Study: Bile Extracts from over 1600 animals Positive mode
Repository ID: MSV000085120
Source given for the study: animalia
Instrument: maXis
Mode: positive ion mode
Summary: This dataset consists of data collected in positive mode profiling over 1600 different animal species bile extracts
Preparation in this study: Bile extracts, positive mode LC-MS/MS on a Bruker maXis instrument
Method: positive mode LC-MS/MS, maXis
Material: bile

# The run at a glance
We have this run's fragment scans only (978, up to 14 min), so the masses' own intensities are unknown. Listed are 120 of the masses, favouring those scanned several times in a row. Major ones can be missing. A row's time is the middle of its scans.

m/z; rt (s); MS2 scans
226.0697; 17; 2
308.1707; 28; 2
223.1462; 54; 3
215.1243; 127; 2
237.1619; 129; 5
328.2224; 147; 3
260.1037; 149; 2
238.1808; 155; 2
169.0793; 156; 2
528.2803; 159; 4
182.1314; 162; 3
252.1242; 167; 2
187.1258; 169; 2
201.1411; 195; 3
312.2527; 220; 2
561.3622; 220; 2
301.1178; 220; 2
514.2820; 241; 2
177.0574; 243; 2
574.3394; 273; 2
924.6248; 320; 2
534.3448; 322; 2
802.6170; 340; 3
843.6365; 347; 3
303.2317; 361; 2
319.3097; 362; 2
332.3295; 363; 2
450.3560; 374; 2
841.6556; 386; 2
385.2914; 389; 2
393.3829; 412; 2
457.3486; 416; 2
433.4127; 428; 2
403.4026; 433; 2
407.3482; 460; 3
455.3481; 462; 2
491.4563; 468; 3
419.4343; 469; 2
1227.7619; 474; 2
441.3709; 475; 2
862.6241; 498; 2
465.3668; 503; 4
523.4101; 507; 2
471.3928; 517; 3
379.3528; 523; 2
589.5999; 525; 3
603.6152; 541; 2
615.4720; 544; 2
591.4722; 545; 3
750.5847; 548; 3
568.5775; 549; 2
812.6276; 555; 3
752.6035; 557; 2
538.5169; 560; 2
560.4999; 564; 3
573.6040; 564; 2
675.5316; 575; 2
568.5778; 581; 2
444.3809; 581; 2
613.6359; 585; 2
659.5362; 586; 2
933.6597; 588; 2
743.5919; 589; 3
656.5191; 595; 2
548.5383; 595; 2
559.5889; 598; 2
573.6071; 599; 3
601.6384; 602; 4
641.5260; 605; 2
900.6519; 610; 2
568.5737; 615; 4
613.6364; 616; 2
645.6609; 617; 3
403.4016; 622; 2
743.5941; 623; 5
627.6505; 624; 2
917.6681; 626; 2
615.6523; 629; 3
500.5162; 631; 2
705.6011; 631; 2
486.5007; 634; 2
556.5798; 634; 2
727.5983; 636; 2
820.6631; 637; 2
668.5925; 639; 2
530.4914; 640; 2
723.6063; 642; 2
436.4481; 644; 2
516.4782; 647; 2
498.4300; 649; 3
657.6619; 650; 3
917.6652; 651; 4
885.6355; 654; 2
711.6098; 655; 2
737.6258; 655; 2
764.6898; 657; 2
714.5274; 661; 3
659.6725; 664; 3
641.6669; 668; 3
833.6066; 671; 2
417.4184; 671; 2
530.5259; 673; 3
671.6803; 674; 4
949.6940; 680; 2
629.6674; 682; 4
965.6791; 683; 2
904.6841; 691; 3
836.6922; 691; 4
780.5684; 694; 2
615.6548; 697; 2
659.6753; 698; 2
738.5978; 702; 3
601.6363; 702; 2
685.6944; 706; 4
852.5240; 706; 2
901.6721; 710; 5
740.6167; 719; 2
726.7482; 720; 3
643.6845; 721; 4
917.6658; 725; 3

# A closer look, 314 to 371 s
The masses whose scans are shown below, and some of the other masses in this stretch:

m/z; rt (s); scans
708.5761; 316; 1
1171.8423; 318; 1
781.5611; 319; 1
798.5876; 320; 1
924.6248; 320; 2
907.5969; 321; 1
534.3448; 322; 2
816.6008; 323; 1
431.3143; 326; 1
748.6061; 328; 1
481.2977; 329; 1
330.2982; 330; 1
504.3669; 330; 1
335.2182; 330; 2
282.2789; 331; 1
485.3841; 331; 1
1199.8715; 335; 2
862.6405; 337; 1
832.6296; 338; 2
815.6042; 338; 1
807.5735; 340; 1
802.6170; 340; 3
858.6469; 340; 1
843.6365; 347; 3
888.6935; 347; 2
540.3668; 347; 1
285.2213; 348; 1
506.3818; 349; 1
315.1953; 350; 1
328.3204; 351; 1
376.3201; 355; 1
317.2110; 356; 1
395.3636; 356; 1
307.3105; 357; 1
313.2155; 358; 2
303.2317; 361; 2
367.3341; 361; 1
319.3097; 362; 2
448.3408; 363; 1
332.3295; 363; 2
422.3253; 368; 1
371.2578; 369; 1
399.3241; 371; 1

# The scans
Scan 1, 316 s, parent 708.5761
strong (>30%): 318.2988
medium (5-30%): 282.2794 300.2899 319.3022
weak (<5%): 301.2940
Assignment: Best ion formula, uncertain: C42H78NO7+. Estimated probability 0.80.
Peak assignments:
  282.2794: C18H36NO+
  300.2899: C18H38NO2+
  318.2988: C18H40NO3+

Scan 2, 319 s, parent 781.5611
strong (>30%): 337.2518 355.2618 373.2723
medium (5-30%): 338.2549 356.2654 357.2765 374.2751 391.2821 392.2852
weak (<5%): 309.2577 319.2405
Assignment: Ion formula C48H77O8+; adduct and structure open. Estimated probability 1.00. Class: Steroids and steroid derivatives.
Peak assignments:
  309.2577: C23H33+
  319.2405: C24H31+
  337.2518: C24H33O+
  355.2618: C24H35O2+
  357.2765: C24H37O2+
  373.2723: C24H37O3+
  391.2821: C24H39O4+

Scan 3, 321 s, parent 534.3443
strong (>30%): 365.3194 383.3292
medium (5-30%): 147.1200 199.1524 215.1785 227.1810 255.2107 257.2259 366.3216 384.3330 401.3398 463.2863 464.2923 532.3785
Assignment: Ion formula C27H52NO7S+; adduct and structure open. This scan alone may not settle the call.

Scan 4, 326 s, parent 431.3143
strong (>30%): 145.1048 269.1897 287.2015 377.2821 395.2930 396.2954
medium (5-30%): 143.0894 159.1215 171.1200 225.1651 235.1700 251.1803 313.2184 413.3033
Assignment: Ion formula C27H43O4+; adduct and structure open. Estimated probability 1.00.
Possible structures (probability):
  CC(CCCC(C)C1CCC2C3C(O)CC4CC(O)C(O)CC4(C)C3CC(O)C12C)C(=O)O as [M+H-2H2O]+: 0.13
  CC1=C(CCC(C)CO)OC2CC3C4CCC5CC(O)CCC5(C)C4CC(=O)C3(C)C12 as [M+H]+: 0.05
  not listed: 0.82
Peak assignments:
  225.1651: C17H21+
  235.1700: C15H23O2+
  269.1897: C19H25O+
  287.2015: C19H27O2+
  313.2184: C21H29O2+
  377.2821: C27H37O+
  395.2930: C27H39O2+
  413.3033: C27H41O3+

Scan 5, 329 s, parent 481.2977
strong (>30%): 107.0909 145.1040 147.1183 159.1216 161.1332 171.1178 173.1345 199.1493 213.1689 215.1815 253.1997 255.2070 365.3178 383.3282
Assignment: Level 3: related to the [M+H-2H2O]+ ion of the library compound, CC(CCCC(C)(O)COS(=O)(=O)O)C1CCC2C3C(O)CC4CC(O)CCC4(C)C3CC(O)C12C, with -O (-15.9949 Da). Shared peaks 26, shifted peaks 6. Ion formula C27H45O5S+. The formula is firmer than the structure.
Peak assignments:
  145.1040: C8H17S+
  159.1216: C9H19S+
  161.1332: C12H17+
  171.1178: C13H15+
  199.1493: C15H19+
  213.1689: C13H25S+
  215.1815: C13H27S+
  253.1997: C16H29S+
  383.3282: C27H43O+

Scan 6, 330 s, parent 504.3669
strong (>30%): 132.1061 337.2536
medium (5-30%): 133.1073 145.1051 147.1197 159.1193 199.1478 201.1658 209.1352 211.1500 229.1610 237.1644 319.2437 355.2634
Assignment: Ion formula C30H50NO5+; adduct and structure open. Some main peaks are unassigned, so the spectrum may be mixed.

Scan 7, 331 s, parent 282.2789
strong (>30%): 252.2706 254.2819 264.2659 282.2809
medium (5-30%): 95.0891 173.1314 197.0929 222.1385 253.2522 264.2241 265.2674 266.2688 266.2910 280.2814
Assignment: Ion formula C18H36NO+; adduct and structure open.

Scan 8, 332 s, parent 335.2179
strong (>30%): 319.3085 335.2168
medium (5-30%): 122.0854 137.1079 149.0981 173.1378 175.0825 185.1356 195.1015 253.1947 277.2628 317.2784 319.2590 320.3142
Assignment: By mass alone: 137.1079 C8H13N2+.

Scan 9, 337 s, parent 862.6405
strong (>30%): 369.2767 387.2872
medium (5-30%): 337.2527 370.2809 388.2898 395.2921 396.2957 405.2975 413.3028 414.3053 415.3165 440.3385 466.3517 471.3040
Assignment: Ion formula C50H88NO10+; adduct and structure open. Another ion of the same compound would help confirm this. Estimated probability 0.92.
Peak assignments:
  337.2527: C24H33O+
  369.2767: C25H37O2+
  387.2872: C25H39O3+
  395.2921: C27H39O2+
  396.2957: C19H42NO7+
  405.2975: C25H41O4+
  413.3028: C27H41O3+
  440.3385: C25H46NO5+
  466.3517: C27H48NO5+
  471.3040: C36H39+

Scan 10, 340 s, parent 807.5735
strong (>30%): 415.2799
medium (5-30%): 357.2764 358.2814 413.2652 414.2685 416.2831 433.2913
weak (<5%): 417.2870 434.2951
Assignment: Ion formula C48H80NaO8+; adduct and structure open. Estimated probability 1.00. Class: Steroids and steroid derivatives.
Peak assignments:
  413.2652: C24H38NaO4+
  415.2799: C24H40NaO4+

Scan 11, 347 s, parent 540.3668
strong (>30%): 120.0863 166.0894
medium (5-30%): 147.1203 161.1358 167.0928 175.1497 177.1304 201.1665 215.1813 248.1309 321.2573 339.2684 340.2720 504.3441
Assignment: Ion formula C33H50NO5+; adduct and structure open. This scan alone may not settle the call.

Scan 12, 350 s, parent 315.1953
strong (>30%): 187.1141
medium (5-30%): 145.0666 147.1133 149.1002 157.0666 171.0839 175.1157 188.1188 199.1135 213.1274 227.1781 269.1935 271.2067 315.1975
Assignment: Best ion formula, uncertain: C20H27O3+. This scan alone may not settle the call. Some main peaks are unassigned, so the spectrum may be mixed.

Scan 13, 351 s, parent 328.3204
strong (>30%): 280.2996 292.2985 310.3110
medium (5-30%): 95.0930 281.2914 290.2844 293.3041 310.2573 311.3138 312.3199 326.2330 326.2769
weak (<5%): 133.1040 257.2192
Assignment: Likely formula C20H41NO2 ([M+H]+, ion C20H42NO2+). Estimated probability 0.81.
Possible structures for C20H41NO2 [M+H]+ (probability):
  N,N-Dimethylsphingosine, CCCCCCCCCCCCCC=CC(O)C(CO)N(C)C: 0.10
  not listed: 0.90
Peak assignments:
  280.2996: C19H38N+
  292.2985: C20H38N+
  310.3110: C20H40NO+

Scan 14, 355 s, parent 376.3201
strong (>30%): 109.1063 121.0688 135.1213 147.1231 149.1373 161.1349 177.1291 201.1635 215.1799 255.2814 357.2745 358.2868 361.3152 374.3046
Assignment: Ion formula C24H42NO2+; adduct and structure open. Some main peaks are unassigned, so the spectrum may be mixed.

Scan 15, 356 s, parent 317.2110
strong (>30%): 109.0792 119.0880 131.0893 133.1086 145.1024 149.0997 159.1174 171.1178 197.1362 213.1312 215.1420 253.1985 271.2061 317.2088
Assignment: Ion formula C20H29O3+; adduct and structure open. Some main peaks are unassigned, so the spectrum may be mixed.

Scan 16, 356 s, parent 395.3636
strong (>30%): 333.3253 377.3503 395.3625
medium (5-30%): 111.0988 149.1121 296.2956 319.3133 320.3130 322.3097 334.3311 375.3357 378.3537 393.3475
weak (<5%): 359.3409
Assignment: Best ion formula, uncertain: C24H47N2O2+. This scan alone may not settle the call. Estimated probability 0.57.
Possible structures for C24H46N2O2 [M+H]+ (probability):
  1,14-diazacyclohexacosane-2,15-dione, O=C1CCCCCCCCCCCNC(=O)CCCCCCCCCCCN1: 0.19
  not listed: 0.81
Peak assignments:
  296.2956: C19H38NO+
  319.3133: C21H39N2+
  322.3097: C21H40NO+
  333.3253: C22H41N2+
  359.3409: C24H43N2+
  377.3503: C24H45N2O+
  395.3625: C24H47N2O2+ precursor

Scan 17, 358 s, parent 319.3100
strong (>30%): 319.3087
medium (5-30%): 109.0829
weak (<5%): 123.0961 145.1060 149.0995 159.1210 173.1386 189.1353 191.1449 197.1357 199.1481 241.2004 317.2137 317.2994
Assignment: Best ion formula, uncertain: C21H39N2+. This scan alone may not settle the call.

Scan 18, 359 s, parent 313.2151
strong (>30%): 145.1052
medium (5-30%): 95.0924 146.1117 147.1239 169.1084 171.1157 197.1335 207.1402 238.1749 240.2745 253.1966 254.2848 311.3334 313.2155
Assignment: Ion formula C21H29O2+; adduct and structure open. Some main peaks are unassigned, so the spectrum may be mixed.

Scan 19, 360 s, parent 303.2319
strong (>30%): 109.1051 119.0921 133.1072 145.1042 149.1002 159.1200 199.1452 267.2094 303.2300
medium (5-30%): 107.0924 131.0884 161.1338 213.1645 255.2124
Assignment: Ion formula C20H31O2+; adduct and structure open. Some main peaks are unassigned, so the spectrum may be mixed.

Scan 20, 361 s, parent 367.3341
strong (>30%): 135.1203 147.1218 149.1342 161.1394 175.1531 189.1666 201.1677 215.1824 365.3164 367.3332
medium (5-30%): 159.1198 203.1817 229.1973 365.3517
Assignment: Best ion formula, uncertain: C27H43+. Some main peaks are unassigned, so the spectrum may be mixed.

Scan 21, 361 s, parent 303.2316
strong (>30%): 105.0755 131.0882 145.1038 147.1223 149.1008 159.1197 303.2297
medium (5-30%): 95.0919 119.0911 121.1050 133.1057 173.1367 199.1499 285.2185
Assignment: Ion formula C20H31O2+; adduct and structure open. Some main peaks are unassigned, so the spectrum may be mixed.

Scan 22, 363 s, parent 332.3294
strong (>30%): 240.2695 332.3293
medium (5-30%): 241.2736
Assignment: Tentatively Benzyl-dimethyl-tetradecylammonium, CCCCCCCCCCCCCC[N+](C)(C)Cc1ccccc1 or a related isomer (C23H42N, [M]+). Estimated probability 0.54. Class: Benzene and substituted derivatives. This scan alone may not settle the call.
Peak assignments:
  240.2695: C16H34N+
  332.3293: C23H42N+ precursor

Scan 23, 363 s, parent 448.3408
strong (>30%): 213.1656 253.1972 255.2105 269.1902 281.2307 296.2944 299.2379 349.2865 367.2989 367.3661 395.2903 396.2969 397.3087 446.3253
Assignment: Best ion formula, uncertain: C27H46NO4+. Some main peaks are unassigned, so the spectrum may be mixed.

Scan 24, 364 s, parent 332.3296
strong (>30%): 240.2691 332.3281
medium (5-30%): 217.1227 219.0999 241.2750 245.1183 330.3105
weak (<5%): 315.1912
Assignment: Formula candidates: C23H42N+, score 0.24.

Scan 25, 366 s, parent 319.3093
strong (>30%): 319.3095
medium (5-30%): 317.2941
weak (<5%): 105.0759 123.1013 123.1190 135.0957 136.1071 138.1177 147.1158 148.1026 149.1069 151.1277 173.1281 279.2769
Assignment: Best ion formula, uncertain: C21H39N2+.

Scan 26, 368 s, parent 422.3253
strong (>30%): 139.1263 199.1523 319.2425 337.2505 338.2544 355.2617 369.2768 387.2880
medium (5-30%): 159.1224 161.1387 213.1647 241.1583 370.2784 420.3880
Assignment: Likely methyl (3alpha)-3-hydroxy-12-oxocholan-24-oate, COC(=O)CCC(C)C1CCC2C3CCC4CC(O)CCC4(C)C3CC(=O)C12C or a close isomer (C25H40O4, [M+NH4]+). Estimated probability 0.79. Class: Steroids and steroid derivatives. This scan alone may not settle the call.
Possible structures for C25H40O4 [M+NH4]+ (probability):
  methyl (3alpha)-3-hydroxy-12-oxocholan-24-oate, COC(=O)CCC(C)C1CCC2C3CCC4CC(O)CCC4(C)C3CC(=O)C12C: 0.24
  COC1CCC2(C)C(CCC3C2CC(=O)C2(C)C(C(C)CCC(=O)O)CCC32)C1: 0.14
  COC(=O)CCC(C)C1CCC2C3CCC4CCCCC4(C)C3C(O)C(=O)C12C: 0.03
  not listed: 0.59
Peak assignments:
  213.1647: C16H21+
  319.2425: C24H31+
  337.2505: C24H33O+
  355.2617: C24H35O2+
  369.2768: C25H37O2+
  387.2880: C25H39O3+

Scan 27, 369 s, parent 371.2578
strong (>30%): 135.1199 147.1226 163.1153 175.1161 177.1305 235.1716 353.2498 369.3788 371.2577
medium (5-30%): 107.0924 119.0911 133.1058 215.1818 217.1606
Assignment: Best ion formula, uncertain: C24H35O3+. This scan alone may not settle the call. Some main peaks are unassigned, so the spectrum may be mixed.

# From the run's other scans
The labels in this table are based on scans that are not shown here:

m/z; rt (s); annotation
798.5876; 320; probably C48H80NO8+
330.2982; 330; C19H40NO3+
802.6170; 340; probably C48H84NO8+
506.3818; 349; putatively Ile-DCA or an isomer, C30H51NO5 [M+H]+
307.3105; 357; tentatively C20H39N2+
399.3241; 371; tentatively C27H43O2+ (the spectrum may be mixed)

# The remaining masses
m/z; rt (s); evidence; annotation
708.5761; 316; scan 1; tentatively C42H78NO7+
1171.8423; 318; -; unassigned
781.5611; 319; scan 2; C48H77O8+
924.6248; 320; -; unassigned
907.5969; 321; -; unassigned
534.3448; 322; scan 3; probably C27H52NO7S+
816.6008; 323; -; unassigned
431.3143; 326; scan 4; C27H43O4+
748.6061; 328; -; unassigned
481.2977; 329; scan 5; C27H45O5S+
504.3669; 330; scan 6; probably C30H50NO5+ (the spectrum may be mixed)
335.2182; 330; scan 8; unassigned
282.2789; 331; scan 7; probably C18H36NO+
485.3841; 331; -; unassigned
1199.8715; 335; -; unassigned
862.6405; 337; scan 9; probably C50H88NO10+
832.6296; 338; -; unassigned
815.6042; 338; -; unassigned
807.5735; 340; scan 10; C48H80NaO8+
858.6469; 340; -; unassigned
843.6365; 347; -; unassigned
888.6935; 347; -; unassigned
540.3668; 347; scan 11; probably C33H50NO5+
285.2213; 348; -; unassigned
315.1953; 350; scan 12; tentatively C20H27O3+ (the spectrum may be mixed)
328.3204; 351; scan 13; probably C20H41NO2 [M+H]+
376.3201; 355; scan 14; probably C24H42NO2+ (the spectrum may be mixed)
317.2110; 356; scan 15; probably C20H29O3+ (the spectrum may be mixed)
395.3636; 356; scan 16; tentatively C24H47N2O2+
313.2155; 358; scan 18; probably C21H29O2+ (the spectrum may be mixed)
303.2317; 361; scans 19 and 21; probably C20H31O2+ (the spectrum may be mixed)
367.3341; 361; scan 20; tentatively C27H43+ (the spectrum may be mixed)
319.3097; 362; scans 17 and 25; tentatively C21H39N2+
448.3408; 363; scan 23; tentatively C27H46NO4+ (the spectrum may be mixed)
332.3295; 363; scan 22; tentatively Benzyl-dimethyl-tetradecylammonium or an isomer, C23H42N [M]+, usually a lab contaminant
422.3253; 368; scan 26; likely methyl (3alpha)-3-hydroxy-12-oxocholan-24-oate or an isomer, C25H40O4 [M+NH4]+
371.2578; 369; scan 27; tentatively C24H35O3+ (the spectrum may be mixed)